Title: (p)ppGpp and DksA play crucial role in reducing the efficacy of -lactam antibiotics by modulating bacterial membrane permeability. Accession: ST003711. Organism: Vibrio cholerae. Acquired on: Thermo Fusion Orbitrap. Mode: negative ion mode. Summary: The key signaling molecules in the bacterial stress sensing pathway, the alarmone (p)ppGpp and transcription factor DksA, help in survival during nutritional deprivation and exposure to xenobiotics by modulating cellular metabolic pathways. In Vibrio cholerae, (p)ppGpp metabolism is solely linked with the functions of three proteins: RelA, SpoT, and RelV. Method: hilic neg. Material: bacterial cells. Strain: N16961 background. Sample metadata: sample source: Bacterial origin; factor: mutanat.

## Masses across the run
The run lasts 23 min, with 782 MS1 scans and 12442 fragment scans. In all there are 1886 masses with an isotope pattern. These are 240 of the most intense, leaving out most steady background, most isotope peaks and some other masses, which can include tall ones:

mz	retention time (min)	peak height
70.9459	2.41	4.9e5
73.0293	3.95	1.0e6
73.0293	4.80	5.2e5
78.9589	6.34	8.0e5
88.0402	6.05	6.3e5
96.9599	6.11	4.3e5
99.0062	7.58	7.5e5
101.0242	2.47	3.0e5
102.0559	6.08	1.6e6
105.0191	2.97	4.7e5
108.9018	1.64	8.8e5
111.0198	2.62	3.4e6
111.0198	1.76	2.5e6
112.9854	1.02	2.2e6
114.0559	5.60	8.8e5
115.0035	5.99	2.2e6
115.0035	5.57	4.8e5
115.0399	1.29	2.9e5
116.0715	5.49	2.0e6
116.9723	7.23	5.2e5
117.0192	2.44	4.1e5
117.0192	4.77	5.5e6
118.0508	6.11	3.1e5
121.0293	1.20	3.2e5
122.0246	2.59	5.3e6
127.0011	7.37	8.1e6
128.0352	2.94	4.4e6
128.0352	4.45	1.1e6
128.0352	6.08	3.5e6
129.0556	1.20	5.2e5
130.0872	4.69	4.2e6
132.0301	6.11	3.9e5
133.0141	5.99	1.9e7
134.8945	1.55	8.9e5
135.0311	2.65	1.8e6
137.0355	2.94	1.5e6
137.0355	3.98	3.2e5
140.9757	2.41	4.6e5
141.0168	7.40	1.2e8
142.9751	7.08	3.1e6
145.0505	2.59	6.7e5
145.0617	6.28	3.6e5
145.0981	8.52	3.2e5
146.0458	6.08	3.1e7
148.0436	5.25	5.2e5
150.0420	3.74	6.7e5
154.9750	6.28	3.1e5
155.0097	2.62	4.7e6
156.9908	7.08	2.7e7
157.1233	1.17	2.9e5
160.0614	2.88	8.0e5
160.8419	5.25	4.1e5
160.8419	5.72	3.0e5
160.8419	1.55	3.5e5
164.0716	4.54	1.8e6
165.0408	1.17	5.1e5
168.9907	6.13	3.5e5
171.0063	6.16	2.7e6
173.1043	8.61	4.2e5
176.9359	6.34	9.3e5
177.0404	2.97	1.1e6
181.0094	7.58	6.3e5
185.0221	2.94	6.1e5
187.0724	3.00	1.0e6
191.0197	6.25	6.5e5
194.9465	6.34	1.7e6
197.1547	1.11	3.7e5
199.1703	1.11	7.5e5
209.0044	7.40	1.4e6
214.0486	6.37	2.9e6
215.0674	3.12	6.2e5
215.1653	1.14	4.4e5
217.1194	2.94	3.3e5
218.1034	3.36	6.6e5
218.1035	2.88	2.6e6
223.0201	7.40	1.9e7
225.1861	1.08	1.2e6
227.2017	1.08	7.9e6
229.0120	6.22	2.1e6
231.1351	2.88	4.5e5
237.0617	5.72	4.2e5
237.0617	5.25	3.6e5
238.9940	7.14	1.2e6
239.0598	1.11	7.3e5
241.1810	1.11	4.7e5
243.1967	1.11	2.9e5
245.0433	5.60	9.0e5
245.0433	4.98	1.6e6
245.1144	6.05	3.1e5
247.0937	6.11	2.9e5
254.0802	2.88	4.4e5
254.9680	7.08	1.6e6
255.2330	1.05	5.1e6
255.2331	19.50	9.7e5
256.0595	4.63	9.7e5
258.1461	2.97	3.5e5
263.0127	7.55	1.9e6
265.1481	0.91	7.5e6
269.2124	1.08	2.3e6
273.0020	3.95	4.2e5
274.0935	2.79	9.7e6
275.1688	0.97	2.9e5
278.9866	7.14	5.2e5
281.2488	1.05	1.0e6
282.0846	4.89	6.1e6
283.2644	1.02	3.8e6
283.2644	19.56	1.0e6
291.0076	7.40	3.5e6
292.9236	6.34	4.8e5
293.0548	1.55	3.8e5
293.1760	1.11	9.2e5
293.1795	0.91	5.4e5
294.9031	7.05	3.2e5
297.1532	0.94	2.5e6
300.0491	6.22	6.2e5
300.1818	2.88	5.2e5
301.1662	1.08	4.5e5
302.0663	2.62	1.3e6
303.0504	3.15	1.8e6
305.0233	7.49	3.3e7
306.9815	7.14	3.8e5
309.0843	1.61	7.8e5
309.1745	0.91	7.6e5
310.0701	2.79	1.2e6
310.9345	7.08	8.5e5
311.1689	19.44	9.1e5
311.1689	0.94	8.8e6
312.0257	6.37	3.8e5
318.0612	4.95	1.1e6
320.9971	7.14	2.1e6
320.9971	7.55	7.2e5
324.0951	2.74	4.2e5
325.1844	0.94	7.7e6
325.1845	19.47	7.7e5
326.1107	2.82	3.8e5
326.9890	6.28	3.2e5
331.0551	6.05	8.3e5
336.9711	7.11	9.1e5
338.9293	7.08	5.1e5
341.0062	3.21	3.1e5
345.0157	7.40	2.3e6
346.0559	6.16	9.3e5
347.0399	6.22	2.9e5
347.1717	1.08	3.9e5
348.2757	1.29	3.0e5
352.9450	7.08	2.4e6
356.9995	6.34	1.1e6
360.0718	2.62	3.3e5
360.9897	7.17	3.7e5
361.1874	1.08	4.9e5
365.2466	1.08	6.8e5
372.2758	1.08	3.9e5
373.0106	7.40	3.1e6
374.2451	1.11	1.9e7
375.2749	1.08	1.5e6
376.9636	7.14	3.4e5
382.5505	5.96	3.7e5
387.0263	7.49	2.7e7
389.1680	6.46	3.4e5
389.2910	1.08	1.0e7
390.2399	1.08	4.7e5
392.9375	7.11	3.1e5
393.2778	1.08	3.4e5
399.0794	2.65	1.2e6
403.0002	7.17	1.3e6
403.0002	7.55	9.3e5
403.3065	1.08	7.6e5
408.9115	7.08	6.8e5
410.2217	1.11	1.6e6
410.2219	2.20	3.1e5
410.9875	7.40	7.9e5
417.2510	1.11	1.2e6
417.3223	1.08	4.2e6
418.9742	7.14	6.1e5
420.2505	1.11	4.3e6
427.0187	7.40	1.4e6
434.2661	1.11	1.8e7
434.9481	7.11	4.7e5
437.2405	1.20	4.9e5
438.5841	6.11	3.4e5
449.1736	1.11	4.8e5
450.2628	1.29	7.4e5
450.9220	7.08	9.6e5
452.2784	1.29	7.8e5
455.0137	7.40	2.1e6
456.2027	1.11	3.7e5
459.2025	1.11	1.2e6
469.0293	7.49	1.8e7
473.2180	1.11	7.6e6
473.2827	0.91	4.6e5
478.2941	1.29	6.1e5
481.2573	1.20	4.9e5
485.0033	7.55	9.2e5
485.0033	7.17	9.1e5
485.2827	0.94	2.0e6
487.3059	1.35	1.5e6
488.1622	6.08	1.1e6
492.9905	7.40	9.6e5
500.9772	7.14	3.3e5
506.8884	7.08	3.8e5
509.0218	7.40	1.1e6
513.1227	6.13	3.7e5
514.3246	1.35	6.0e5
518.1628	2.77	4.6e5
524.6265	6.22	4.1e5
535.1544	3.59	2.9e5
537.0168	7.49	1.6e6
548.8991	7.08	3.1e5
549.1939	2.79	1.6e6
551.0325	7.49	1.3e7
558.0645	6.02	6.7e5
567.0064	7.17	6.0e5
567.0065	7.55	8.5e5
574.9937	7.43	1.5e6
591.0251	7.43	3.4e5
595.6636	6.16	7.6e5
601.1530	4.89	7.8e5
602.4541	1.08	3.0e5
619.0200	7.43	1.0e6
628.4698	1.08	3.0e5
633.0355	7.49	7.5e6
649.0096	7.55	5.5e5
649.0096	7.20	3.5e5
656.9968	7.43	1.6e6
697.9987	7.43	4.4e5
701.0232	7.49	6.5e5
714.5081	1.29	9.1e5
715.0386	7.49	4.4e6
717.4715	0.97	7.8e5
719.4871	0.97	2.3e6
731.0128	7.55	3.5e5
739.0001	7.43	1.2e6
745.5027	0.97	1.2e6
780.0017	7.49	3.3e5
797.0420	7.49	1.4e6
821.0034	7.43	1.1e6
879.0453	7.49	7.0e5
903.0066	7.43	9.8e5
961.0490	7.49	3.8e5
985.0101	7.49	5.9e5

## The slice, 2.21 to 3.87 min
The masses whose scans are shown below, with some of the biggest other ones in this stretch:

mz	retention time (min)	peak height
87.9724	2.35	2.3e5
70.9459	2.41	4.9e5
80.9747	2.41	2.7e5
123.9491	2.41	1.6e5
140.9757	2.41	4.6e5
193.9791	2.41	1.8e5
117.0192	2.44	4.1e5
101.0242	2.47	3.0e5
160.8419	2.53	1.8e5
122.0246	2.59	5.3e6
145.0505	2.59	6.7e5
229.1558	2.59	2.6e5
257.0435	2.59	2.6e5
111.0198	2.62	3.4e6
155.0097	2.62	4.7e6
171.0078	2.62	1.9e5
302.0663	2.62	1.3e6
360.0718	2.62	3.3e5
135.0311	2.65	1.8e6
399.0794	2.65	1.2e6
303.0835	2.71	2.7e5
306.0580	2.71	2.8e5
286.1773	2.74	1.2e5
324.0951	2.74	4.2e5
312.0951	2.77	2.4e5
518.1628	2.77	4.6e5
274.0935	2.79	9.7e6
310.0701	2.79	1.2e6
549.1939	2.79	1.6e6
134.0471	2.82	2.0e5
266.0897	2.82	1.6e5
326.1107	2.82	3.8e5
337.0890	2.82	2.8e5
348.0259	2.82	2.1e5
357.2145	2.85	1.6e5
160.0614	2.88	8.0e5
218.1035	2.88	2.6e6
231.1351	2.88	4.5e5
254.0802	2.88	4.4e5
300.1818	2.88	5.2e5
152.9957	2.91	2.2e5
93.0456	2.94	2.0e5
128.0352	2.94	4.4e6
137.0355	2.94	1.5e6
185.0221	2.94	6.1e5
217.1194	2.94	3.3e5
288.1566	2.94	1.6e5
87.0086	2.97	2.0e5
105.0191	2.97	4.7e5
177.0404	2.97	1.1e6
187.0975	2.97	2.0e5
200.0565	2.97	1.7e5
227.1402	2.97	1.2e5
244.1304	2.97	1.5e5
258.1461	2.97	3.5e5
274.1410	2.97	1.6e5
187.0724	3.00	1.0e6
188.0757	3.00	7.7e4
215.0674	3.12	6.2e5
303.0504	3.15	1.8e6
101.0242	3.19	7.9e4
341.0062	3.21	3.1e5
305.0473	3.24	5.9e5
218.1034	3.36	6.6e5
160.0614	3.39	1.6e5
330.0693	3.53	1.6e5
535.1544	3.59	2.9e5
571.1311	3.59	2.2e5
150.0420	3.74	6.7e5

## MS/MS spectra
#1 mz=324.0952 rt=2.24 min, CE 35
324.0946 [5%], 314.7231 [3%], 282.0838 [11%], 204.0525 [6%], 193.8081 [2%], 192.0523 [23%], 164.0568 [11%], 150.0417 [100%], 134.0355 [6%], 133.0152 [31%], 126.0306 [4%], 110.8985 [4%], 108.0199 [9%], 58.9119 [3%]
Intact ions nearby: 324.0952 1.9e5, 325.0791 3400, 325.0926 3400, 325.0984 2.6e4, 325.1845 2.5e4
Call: Ion formula C12H14N5O6-; adduct and structure open. Likely class: Purine nucleosides.
Assigned peaks:
  m/z 108.0199 C4H2N3O-
  m/z 126.0306 C4H4N3O2-
  m/z 134.0355 C6H4N3O-
  m/z 150.0417 C5H4N5O-
  m/z 192.0523 C7H6N5O2-
  m/z 204.0525 C8H6N5O2-
  m/z 282.0838 C10H12N5O5-
  m/z 324.0946 C12H14N5O6- precursor

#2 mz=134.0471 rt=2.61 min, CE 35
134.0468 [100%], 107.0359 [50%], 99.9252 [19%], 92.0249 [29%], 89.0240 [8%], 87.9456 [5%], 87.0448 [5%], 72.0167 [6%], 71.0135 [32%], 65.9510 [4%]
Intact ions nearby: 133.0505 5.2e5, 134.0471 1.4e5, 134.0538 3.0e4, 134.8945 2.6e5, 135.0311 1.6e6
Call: Likely formula C5H5N5 ([M-H]-, ion C5H4N5-). A better scan would help confirm this.
Assigned peaks:
  m/z 92.0249 C4H2N3-
  m/z 107.0359 C4H3N4-
  m/z 134.0468 C5H4N5- precursor
Chance of each structure for C5H5N5 [M-H]-:
  0.38 Adenine, Nc1nc[nH]c2ncnc1-2
  0.05 2-Aminopurine, Nc1ncc2[nH]cnc2n1
  0.57 something else

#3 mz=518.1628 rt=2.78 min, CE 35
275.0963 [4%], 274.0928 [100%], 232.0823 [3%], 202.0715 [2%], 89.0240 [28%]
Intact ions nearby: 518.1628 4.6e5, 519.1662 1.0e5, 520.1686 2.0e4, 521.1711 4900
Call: Candidate ion formulas, none certain: C20H28N3O13-, score 0.54. If right, neutral C20H29N3O13, [M-H]-. If C20H28N3O13-: assigned product ions: 274.0928 C11H16NO7-, 89.0240 C3H5O3-.

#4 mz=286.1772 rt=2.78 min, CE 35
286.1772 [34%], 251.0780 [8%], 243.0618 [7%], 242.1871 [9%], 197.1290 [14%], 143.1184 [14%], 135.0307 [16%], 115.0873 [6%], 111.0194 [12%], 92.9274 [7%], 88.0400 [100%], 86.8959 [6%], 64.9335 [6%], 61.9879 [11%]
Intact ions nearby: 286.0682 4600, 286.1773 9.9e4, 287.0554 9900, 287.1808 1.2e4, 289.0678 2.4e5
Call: Ion formula C13H24N3O4-; adduct and structure open. Likely class: Polypeptides.
Assigned peaks:
  m/z 88.0400 C3H6NO2-
  m/z 111.0194 C4H3N2O2-
  m/z 115.0873 C5H11N2O-
  m/z 143.1184 C7H15N2O-
  m/z 197.1290 C10H17N2O2-
  m/z 242.1871 C12H24N3O2-
  m/z 286.1772 C13H24N3O4- precursor

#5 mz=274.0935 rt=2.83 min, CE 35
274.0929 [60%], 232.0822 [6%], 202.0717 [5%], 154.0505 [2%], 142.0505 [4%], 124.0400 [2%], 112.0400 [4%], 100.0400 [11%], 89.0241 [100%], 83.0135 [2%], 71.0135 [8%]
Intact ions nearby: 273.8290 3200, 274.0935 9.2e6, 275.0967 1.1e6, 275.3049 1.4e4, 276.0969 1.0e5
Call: Ion formula C11H16NO7-; adduct and structure open.
Assigned peaks:
  m/z 71.0135 C3H3O2-
  m/z 89.0241 C3H5O3-
  m/z 100.0400 C4H6NO2-
  m/z 112.0400 C5H6NO2-
  m/z 202.0717 C8H12NO5-
  m/z 232.0822 C9H14NO6-
  m/z 274.0929 C11H16NO7- precursor

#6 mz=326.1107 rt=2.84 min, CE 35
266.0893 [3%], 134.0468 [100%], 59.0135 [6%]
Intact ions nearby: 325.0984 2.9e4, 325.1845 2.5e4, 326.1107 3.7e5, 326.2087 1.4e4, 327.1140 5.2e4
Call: [M+CH3COO]- of C10H13N5O4, probably Adenosine, Nc1ncnc2c1ncn2C1OC(CO)C(O)C1O. Likely class: Purine nucleosides.
Assigned peaks:
  m/z 59.0135 C2H3O2-
  m/z 134.0468 C5H4N5- deprotonated adenine
Chance of each structure for C10H13N5O4 [M+CH3COO]-:
  0.72 Adenosine, Nc1ncnc2c1ncn2C1OC(CO)C(O)C1O
  0.28 something else

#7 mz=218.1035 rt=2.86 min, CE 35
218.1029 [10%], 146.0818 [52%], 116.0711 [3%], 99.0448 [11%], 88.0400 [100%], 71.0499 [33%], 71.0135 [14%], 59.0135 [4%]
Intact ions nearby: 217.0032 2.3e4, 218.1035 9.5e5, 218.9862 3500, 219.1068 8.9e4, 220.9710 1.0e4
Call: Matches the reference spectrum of pantothenic acid. Formula C9H17NO5, ion [M-H]-, structure CC(C)(CO)C(O)C(=O)NCCC(=O)O. (Organic oxygen compounds > Organooxygen compounds).
Assigned peaks:
  m/z 59.0135 C2H3O2- acetate or sugar cross-ring ion
  m/z 71.0135 C3H3O2-
  m/z 71.0499 C4H7O- (*C(C)(C)CO)
  m/z 88.0400 C3H6NO2-
  m/z 99.0448 C5H7O2-
  m/z 116.0711 C5H10NO2-
  m/z 146.0818 C6H12NO3- (*NC(=O)C(O)C(C)(C)CO)
  m/z 218.1029 C9H16NO5- precursor

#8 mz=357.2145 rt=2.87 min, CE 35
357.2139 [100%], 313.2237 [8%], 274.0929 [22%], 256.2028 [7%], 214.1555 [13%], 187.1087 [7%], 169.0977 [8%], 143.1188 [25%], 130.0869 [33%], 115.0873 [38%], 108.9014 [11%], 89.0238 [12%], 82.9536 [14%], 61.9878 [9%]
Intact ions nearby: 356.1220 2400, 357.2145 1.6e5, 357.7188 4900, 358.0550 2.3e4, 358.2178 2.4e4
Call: Ion formula C16H29N4O5-; adduct and structure open. Likely class: Polypeptides.
Assigned peaks:
  m/z 89.0238 C3H5O3-
  m/z 115.0873 C5H11N2O-
  m/z 130.0869 C6H12NO2-
  m/z 143.1188 C7H15N2O-
  m/z 169.0977 C8H13N2O2-
  m/z 187.1087 C8H15N2O3-
  m/z 214.1555 C10H20N3O2-
  m/z 256.2028 C13H26N3O2-
  m/z 313.2237 C15H29N4O3-
  m/z 357.2139 C16H29N4O5- precursor

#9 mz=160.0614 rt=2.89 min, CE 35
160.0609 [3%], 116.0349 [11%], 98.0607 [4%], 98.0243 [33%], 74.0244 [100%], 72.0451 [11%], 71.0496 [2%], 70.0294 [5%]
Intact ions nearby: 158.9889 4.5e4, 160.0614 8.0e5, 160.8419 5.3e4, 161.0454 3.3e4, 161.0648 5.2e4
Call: C6H11NO4, [M-H]-, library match (level 2). SMILES CC(=O)NC(C(=O)O)C(C)O.
Assigned peaks:
  m/z 70.0294 C3H4NO-
  m/z 71.0496 C4H7O-
  m/z 72.0451 C3H6NO-
  m/z 74.0244 C2H4NO2- glycinate
  m/z 98.0243 C4H4NO2-
  m/z 116.0349 C4H6NO3-
  m/z 160.0609 C6H10NO4- precursor

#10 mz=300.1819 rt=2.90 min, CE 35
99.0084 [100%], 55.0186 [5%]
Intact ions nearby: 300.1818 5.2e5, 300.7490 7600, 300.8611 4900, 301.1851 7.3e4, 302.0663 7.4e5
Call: Likely formula C15H27NO5 ([M-H]-, ion C15H26NO5-).
Assigned peaks:
  m/z 55.0186 C3H3O-
  m/z 99.0084 C4H3O3-

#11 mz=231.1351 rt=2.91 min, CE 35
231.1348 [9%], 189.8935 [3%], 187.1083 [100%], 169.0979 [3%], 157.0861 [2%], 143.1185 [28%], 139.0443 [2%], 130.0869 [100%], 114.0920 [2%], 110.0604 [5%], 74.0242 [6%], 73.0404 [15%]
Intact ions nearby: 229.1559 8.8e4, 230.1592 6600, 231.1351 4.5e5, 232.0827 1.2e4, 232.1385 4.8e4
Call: Likely formula C10H20N2O4 ([M-H]-, ion C10H19N2O4-). Likely class: Carboxylic acids and derivatives.
Assigned peaks:
  m/z 73.0404 C2H5N2O-
  m/z 74.0242 C2H4NO2-
  m/z 110.0604 C6H8NO-
  m/z 130.0869 C6H12NO2-
  m/z 143.1185 C7H15N2O-
  m/z 187.1083 C8H15N2O3-
  m/z 231.1348 C10H19N2O4- precursor

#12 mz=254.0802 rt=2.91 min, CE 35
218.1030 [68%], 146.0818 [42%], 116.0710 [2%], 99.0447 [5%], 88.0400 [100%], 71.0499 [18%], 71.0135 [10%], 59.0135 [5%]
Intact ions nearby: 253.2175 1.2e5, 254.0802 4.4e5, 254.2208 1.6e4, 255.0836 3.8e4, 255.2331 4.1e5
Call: Appears at about the same time as scan 7, and together they fit one molecule, C9H17NO5, as [M-H]- there and [M+Cl]- here. Best structure, with high confidence: pantothenic acid, CC(C)(CO)C(O)C(=O)NCCC(=O)O (C9H17NO5, [M+Cl]-). Likely class: Organooxygen compounds.
Assigned peaks:
  m/z 59.0135 C2H3O2- acetate or sugar cross-ring ion
  m/z 71.0135 C3H3O2-
  m/z 71.0499 C4H7O- (*C(C)(C)CO)
  m/z 88.0400 C3H6NO2-
  m/z 99.0447 C5H7O2-
  m/z 146.0818 C6H12NO3- (*NC(=O)C(O)C(C)(C)CO)
  m/z 218.1030 C9H16NO5-
Chance of each structure for C9H17NO5 [M+Cl]-:
  0.97 pantothenic acid, CC(C)(CO)C(O)C(=O)NCCC(=O)O
  0.03 something else

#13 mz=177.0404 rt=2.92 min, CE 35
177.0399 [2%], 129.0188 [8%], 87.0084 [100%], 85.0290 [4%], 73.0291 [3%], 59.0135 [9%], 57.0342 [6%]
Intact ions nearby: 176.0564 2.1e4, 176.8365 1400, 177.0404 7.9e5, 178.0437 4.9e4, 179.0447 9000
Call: Level 2: 2-keto-3-deoxy-d-gluconic acid | C6H10O6 | [M-H]- | O=C(O)C(=O)CC(O)C(O)CO. Belongs to Keto acids and derivatives.
Assigned peaks:
  m/z 57.0342 C3H5O-
  m/z 59.0135 C2H3O2- acetate or sugar cross-ring ion
  m/z 73.0291 C3H5O2-
  m/z 85.0290 C4H5O2-
  m/z 87.0084 C3H3O3-
  m/z 129.0188 C5H5O4-
  m/z 177.0399 C6H9O6- precursor

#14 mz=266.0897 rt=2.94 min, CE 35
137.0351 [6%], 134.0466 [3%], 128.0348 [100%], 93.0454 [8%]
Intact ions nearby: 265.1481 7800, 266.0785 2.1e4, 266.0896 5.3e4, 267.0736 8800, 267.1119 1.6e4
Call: Elutes with scan 6, and the two masses fit one molecule, C10H13N5O4, as [M+CH3COO]- there and [M-H]- here. That would make the ion C10H12N5O4-.
Assigned peaks:
  m/z 93.0454 C5H5N2-
  m/z 128.0348 C5H6NO3-
  m/z 137.0351 C6H5N2O2-
Chance of each structure for C10H13N5O4 [M-H]-:
  0.05 Adenosine, Nc1ncnc2c1ncn2C1OC(CO)C(O)C1O
  0.05 NC(=O)c1nccnc1NC(=O)CCC(N)C(=O)O (in silico)
  0.90 something else

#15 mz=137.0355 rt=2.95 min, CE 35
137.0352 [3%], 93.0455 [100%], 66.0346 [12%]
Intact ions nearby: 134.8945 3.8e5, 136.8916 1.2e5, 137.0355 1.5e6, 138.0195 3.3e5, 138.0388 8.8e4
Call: Likely formula C6H6N2O2 ([M-H]-, ion C6H5N2O2-).
Assigned peaks:
  m/z 66.0346 C4H4N-
  m/z 93.0455 C5H5N2-
  m/z 137.0352 C6H5N2O2- precursor
Chance of each structure for C6H6N2O2 [M-H]-:
  0.16 Urocanic acid, O=C(O)C=Cc1cnc[nH]1
  0.84 something else

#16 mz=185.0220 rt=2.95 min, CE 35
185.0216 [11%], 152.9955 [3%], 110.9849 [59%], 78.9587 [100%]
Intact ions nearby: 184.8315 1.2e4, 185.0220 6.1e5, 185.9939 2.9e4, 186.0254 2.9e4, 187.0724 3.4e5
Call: Ion formula C4H10O6P-; adduct and structure open. Likely class: Organic phosphoric acids and derivatives.
Assigned peaks:
  m/z 78.9587 O3P-
  m/z 110.9849 CH4O4P-
  m/z 185.0216 C4H10O6P- precursor

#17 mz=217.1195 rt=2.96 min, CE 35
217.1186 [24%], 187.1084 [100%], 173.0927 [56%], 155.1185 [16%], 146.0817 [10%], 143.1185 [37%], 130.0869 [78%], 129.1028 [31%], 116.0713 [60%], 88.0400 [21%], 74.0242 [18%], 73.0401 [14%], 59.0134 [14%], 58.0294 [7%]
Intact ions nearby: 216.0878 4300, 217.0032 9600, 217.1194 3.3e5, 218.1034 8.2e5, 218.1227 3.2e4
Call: Likely formula C9H18N2O4 ([M-H]-, ion C9H17N2O4-). Likely class: Carboxylic acids and derivatives.
Assigned peaks:
  m/z 58.0294 C2H4NO-
  m/z 59.0134 C2H3O2-
  m/z 73.0401 C2H5N2O-
  m/z 74.0242 C2H4NO2-
  m/z 88.0400 C3H6NO2-
  m/z 116.0713 C5H10NO2-
  m/z 129.1028 C6H13N2O-
  m/z 130.0869 C6H12NO2-
  m/z 143.1185 C7H15N2O-
  m/z 146.0817 C6H12NO3-
  m/z 155.1185 C8H15N2O-
  m/z 173.0927 C7H13N2O3-
  m/z 187.1084 C8H15N2O3-
  m/z 217.1186 C9H17N2O4- precursor
Chance of each structure for C9H18N2O4 [M-H]-:
  0.23 Serylleucine, CC(C)CC(NC(=O)C(N)CO)C(=O)O
  0.06 Ser-Ile, CCC(C)C(NC(=O)C(N)CO)C(=O)O
  0.71 something else

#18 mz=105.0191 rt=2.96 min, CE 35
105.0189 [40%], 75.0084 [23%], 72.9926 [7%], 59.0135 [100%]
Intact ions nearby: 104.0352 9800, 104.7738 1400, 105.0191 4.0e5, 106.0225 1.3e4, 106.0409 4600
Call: Ion formula C3H5O4-; adduct and structure open.
Assigned peaks:
  m/z 59.0135 C2H3O2-
  m/z 72.9926 C2HO3-
  m/z 75.0084 C2H3O3-
  m/z 105.0189 C3H5O4- precursor

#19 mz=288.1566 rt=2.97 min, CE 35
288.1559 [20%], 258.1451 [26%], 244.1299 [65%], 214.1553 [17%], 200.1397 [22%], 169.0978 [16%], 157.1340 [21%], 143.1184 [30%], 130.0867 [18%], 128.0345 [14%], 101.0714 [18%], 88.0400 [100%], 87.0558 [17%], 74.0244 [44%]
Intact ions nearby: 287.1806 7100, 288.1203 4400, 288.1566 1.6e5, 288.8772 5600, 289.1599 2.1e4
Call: Likely formula C12H23N3O5 ([M-H]-, ion C12H22N3O5-).
Assigned peaks:
  m/z 74.0244 C2H4NO2-
  m/z 87.0558 C3H7N2O-
  m/z 88.0400 C3H6NO2-
  m/z 101.0714 C4H9N2O-
  m/z 128.0345 C5H6NO3-
  m/z 130.0867 C6H12NO2-
  m/z 143.1184 C7H15N2O-
  m/z 157.1340 C8H17N2O-
  m/z 169.0978 C8H13N2O2-
  m/z 200.1397 C9H18N3O2-
  m/z 214.1553 C10H20N3O2-
  m/z 244.1299 C10H18N3O4-
  m/z 258.1451 C11H20N3O4-
  m/z 288.1559 C12H22N3O5- precursor

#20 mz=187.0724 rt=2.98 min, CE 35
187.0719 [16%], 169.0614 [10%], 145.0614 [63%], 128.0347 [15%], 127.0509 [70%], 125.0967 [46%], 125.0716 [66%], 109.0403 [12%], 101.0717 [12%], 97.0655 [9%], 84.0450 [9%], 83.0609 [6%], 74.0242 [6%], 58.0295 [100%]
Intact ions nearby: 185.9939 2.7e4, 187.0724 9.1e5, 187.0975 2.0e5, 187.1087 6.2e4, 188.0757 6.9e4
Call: Aceglutamide, C7H12N2O4, [M-H]-, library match (level 2). SMILES CC(=O)NC(CCC(N)=O)C(=O)O. Compound class: Carboxylic acids and derivatives.
Assigned peaks:
  m/z 58.0295 C2H4NO-
  m/z 74.0242 C2H4NO2- glycinate
  m/z 83.0609 C4H7N2-
  m/z 84.0450 C4H6NO-
  m/z 101.0717 C4H9N2O-
  m/z 109.0403 C5H5N2O-
  m/z 125.0716 C6H9N2O-
  m/z 127.0509 C5H7N2O2-
  m/z 128.0347 C5H6NO3-
  m/z 145.0614 C5H9N2O3-
  m/z 169.0614 C7H9N2O3-
  m/z 187.0719 C7H11N2O4- precursor

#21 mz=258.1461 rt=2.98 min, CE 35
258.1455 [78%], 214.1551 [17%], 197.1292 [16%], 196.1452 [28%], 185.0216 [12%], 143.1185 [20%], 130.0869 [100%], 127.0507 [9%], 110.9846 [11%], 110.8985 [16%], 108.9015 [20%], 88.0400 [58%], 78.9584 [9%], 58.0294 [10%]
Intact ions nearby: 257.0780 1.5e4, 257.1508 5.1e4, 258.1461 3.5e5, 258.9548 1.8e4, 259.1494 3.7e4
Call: Ion formula C11H20N3O4-; adduct and structure open. Likely class: Carboxylic acids and derivatives.
Assigned peaks:
  m/z 58.0294 C2H4NO-
  m/z 88.0400 C3H6NO2-
  m/z 127.0507 C5H7N2O2-
  m/z 130.0869 C6H12NO2-
  m/z 143.1185 C7H15N2O-
  m/z 196.1452 C10H18N3O-
  m/z 197.1292 C10H17N2O2-
  m/z 214.1551 C10H20N3O2-
  m/z 258.1455 C11H20N3O4- precursor

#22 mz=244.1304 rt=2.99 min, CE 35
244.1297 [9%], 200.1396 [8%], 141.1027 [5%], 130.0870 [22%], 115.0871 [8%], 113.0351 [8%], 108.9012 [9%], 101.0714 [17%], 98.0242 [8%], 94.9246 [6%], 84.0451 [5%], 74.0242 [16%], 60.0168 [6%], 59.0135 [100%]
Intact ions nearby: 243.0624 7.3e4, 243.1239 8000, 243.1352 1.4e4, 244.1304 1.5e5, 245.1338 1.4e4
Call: Appears at about the same time as scan 19, whose fragments include this mass, so it may be a piece broken off in the ion source. From this scan alone: Ion formula C10H18N3O4-; adduct and structure open.
Assigned peaks:
  m/z 59.0135 C2H3O2-
  m/z 74.0242 C2H4NO2-
  m/z 84.0451 C4H6NO-
  m/z 98.0242 C4H4NO2-
  m/z 101.0714 C4H9N2O-
  m/z 113.0351 C4H5N2O2-
  m/z 115.0871 C5H11N2O-
  m/z 130.0870 C6H12NO2-
  m/z 141.1027 C7H13N2O-
  m/z 200.1396 C9H18N3O2-
  m/z 244.1297 C10H18N3O4- precursor

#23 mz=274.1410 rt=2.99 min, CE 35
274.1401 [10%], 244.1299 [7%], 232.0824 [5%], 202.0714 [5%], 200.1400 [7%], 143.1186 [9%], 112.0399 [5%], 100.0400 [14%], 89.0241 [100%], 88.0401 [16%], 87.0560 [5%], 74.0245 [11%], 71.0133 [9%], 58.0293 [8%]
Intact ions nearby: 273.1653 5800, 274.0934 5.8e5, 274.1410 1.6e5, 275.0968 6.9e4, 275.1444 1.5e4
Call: Likely formula C11H21N3O5 ([M-H]-, ion C11H20N3O5-).
Assigned peaks:
  m/z 58.0293 C2H4NO-
  m/z 71.0133 C3H3O2-
  m/z 74.0245 C2H4NO2-
  m/z 87.0560 C3H7N2O-
  m/z 88.0401 C3H6NO2-
  m/z 89.0241 C3H5O3-
  m/z 100.0400 C4H6NO2-
  m/z 112.0399 C5H6NO2-
  m/z 143.1186 C7H15N2O-
  m/z 200.1400 C9H18N3O2-
  m/z 202.0714 C8H12NO5-
  m/z 244.1299 C10H18N3O4-
  m/z 274.1401 C11H20N3O5- precursor

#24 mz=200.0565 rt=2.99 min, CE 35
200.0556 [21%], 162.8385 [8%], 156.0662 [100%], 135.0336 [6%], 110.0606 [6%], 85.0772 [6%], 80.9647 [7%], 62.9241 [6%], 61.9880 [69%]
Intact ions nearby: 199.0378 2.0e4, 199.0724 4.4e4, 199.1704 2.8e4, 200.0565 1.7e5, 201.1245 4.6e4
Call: Best ion formula, uncertain: C8H10NO5-.
Assigned peaks:
  m/z 110.0606 C6H8NO-
  m/z 156.0662 C7H10NO3-
  m/z 200.0556 C8H10NO5- precursor

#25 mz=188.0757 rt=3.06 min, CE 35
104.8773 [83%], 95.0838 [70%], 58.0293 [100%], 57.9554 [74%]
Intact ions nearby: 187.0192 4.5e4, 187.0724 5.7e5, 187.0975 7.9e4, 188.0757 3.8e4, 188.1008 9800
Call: Ion formula C7H11N2O4-; adduct and structure open. What was isolated is the M+1 isotope of that ion.

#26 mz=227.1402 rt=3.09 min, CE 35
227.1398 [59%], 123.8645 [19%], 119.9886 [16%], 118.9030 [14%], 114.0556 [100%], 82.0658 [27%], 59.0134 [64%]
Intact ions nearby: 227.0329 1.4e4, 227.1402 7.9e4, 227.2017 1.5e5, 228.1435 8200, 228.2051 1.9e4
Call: Likely formula C11H20N2O3 ([M-H]-, ion C11H19N2O3-). Likely class: Carboxylic acids and derivatives.
Assigned peaks:
  m/z 59.0134 C2H3O2-
  m/z 82.0658 C5H8N-
  m/z 114.0556 C5H8NO2-
  m/z 227.1398 C11H19N2O3- precursor
Chance of each structure for C11H20N2O3 [M-H]-:
  0.06 H-Ile-Pro-OH, CCC(C)C(N)C(=O)N1CCCC1C(=O)O
  0.06 Leucylproline, CC(C)CC(N)C(=O)N1CCCC1C(=O)O
  0.88 something else

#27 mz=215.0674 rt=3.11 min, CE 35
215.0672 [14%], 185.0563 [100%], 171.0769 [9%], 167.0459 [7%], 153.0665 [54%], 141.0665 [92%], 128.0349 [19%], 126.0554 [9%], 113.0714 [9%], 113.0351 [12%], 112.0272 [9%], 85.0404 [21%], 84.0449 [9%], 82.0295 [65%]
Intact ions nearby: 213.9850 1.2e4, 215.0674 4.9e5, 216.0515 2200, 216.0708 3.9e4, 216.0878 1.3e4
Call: Ion formula C8H11N2O5-; adduct and structure open. Likely class: Carboxylic acids and derivatives.
Assigned peaks:
  m/z 82.0295 C4H4NO-
  m/z 84.0449 C4H6NO-
  m/z 85.0404 C3H5N2O-
  m/z 113.0351 C4H5N2O2-
  m/z 113.0714 C5H9N2O-
  m/z 126.0554 C6H8NO2-
  m/z 128.0349 C5H6NO3-
  m/z 141.0665 C6H9N2O2-
  m/z 153.0665 C7H9N2O2-
  m/z 167.0459 C7H7N2O3-
  m/z 171.0769 C7H11N2O3-
  m/z 185.0563 C7H9N2O4-
  m/z 215.0672 C8H11N2O5- precursor

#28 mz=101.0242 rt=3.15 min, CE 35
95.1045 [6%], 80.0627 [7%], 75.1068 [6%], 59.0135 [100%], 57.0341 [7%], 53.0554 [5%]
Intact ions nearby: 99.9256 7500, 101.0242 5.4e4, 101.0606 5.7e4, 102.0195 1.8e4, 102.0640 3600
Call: Ion formula C4H5O3-; adduct and structure open.
Assigned peaks:
  m/z 57.0341 C3H5O-
  m/z 59.0135 C2H3O2-

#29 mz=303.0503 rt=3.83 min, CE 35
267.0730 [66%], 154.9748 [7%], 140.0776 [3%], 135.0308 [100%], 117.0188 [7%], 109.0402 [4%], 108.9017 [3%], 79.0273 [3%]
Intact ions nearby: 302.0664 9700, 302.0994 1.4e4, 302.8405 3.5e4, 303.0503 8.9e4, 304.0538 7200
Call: Tentatively Inosine, O=c1nc[nH]c2c1ncn2C1OC(CO)C(O)C1O or a related isomer (C10H12N4O5, [M+Cl]-).
Assigned peaks:
  m/z 109.0402 C5H5N2O-
  m/z 117.0188 C4H5O4-
  m/z 135.0308 C5H3N4O-
  m/z 154.9748 C3H4ClO5-
  m/z 267.0730 C10H11N4O5-
Chance of each structure for C10H12N4O5 [M+Cl]-:
  0.30 Inosine, O=c1nc[nH]c2c1ncn2C1OC(CO)C(O)C1O
  0.07 Allopurinol riboside, OCC1OC(n2ncc3c(O)ncnc32)C(O)C1O
  0.03 2-(hydroxymethyl)-5-(7H-purin-6-yloxy)oxolane-3,4-diol, OCC1OC(Oc2ncnc3nc[nH]c23)C(O)C1O
  0.60 something else

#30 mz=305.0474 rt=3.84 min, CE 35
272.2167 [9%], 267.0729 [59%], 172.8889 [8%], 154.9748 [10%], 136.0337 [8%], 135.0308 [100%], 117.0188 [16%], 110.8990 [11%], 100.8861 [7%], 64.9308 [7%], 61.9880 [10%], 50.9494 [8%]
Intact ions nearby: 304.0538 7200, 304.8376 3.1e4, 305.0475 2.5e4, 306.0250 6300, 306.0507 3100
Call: Likely formula C10H13ClN4O5 ([M-H]-, ion C10H12ClN4O5-). What was isolated is the M+2 isotope of that ion. The spectrum may be mixed.

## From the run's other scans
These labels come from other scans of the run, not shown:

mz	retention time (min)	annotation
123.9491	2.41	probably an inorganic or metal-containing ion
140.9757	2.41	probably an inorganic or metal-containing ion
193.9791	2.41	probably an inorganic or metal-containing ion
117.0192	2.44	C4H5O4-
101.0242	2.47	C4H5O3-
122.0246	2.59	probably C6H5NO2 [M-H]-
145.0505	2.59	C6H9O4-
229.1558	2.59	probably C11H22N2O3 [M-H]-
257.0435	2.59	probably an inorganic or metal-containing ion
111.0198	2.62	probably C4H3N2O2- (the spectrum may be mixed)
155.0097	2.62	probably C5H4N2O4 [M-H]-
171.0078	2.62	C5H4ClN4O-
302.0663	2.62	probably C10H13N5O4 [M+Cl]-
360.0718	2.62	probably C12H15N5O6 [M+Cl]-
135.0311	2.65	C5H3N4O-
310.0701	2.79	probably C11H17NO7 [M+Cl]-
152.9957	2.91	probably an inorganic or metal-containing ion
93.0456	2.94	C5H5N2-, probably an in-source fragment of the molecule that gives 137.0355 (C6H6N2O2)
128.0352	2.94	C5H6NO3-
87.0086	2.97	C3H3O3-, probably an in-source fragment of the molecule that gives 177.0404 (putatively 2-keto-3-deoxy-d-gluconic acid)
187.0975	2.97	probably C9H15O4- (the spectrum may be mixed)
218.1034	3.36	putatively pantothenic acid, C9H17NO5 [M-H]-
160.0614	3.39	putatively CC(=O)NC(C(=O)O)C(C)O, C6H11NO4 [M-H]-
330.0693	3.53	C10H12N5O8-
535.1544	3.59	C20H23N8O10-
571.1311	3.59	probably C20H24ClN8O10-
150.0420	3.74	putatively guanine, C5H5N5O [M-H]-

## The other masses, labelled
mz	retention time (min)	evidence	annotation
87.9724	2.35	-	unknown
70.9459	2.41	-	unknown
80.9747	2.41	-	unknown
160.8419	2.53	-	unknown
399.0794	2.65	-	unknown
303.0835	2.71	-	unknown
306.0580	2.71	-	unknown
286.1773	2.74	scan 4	C13H24N3O4-
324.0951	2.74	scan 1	C12H14N5O6-
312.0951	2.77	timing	probably [M+HCOO]- of the molecule that gives 326.1107 (likely Adenosine)
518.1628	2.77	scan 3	unknown
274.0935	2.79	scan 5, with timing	probably [M-H]- of the molecule that gives 310.0701 (C11H17NO7)
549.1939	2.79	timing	probably [2M-H]- of the molecule that gives 310.0701 (C11H17NO7)
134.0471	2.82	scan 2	probably C5H5N5 [M-H]-
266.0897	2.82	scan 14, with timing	probably [M-H]- of the molecule that gives 326.1107 (likely Adenosine)
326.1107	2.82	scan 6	likely Adenosine, C10H13N5O4 [M+CH3COO]-
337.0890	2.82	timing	probably [M+NO3]- of the molecule that gives 310.0701 (C11H17NO7)
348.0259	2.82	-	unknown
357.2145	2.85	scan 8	C16H29N4O5-
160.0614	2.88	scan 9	putatively CC(=O)NC(C(=O)O)C(C)O, C6H11NO4 [M-H]-
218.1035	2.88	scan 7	putatively pantothenic acid, C9H17NO5 [M-H]-
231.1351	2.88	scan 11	probably C10H20N2O4 [M-H]-
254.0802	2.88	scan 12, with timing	probably [M+Cl]- of the molecule that gives 218.1035 (putatively pantothenic acid)
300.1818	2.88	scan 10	probably C15H27NO5 [M-H]-
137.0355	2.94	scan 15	probably C6H6N2O2 [M-H]-
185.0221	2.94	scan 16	C4H10O6P-
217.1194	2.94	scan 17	probably C9H18N2O4 [M-H]-
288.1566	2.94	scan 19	probably C12H23N3O5 [M-H]-
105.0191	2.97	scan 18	C3H5O4-
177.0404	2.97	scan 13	putatively 2-keto-3-deoxy-d-gluconic acid, C6H10O6 [M-H]-
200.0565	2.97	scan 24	tentatively C8H10NO5-
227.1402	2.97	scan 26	probably C11H20N2O3 [M-H]-
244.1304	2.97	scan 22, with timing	C10H18N3O4-, probably an in-source fragment of the molecule that gives 288.1566 (C12H23N3O5)
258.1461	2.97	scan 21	C11H20N3O4-
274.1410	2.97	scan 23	probably C11H21N3O5 [M-H]-
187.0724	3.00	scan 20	putatively Aceglutamide, C7H12N2O4 [M-H]-
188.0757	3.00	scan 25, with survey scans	probably an isotope peak of 187.0724
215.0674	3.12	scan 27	C8H11N2O5-
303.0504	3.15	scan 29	tentatively Inosine or an isomer, C10H12N4O5 [M+Cl]-
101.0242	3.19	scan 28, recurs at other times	C4H5O3- (perhaps background, or a peak's tail)
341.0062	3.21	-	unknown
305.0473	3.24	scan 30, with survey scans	probably an isotope peak of 303.0504

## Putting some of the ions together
- At 2.79 min, 4 masses probably come from one molecule, C11H17NO7: 310.0701 [M+Cl]-, 274.0935 [M-H]-, 337.0890 [M+NO3]- and 549.1939 [2M-H]-.
- At 2.82 min, 3 masses probably come from one molecule, likely Adenosine (C10H13N5O4): 326.1107 [M+CH3COO]-, 266.0897 [M-H]- and 312.0951 [M+HCOO]-.
- At 2.88 min, 2 masses probably come from one molecule, putatively pantothenic acid (C9H17NO5): 218.1035 [M-H]- and 254.0802 [M+Cl]-.
- At 2.94 min, 2 masses probably come from one molecule, C6H6N2O2: 137.0355 [M-H]- and 93.0456 fragment.
- At 2.94 min, 2 masses probably come from one molecule, C12H23N3O5: 288.1566 [M-H]- and 244.1304 fragment.
- At 2.97 min, 2 masses probably come from one molecule, putatively 2-keto-3-deoxy-d-gluconic acid (C6H10O6): 177.0404 [M-H]- and 87.0086 fragment.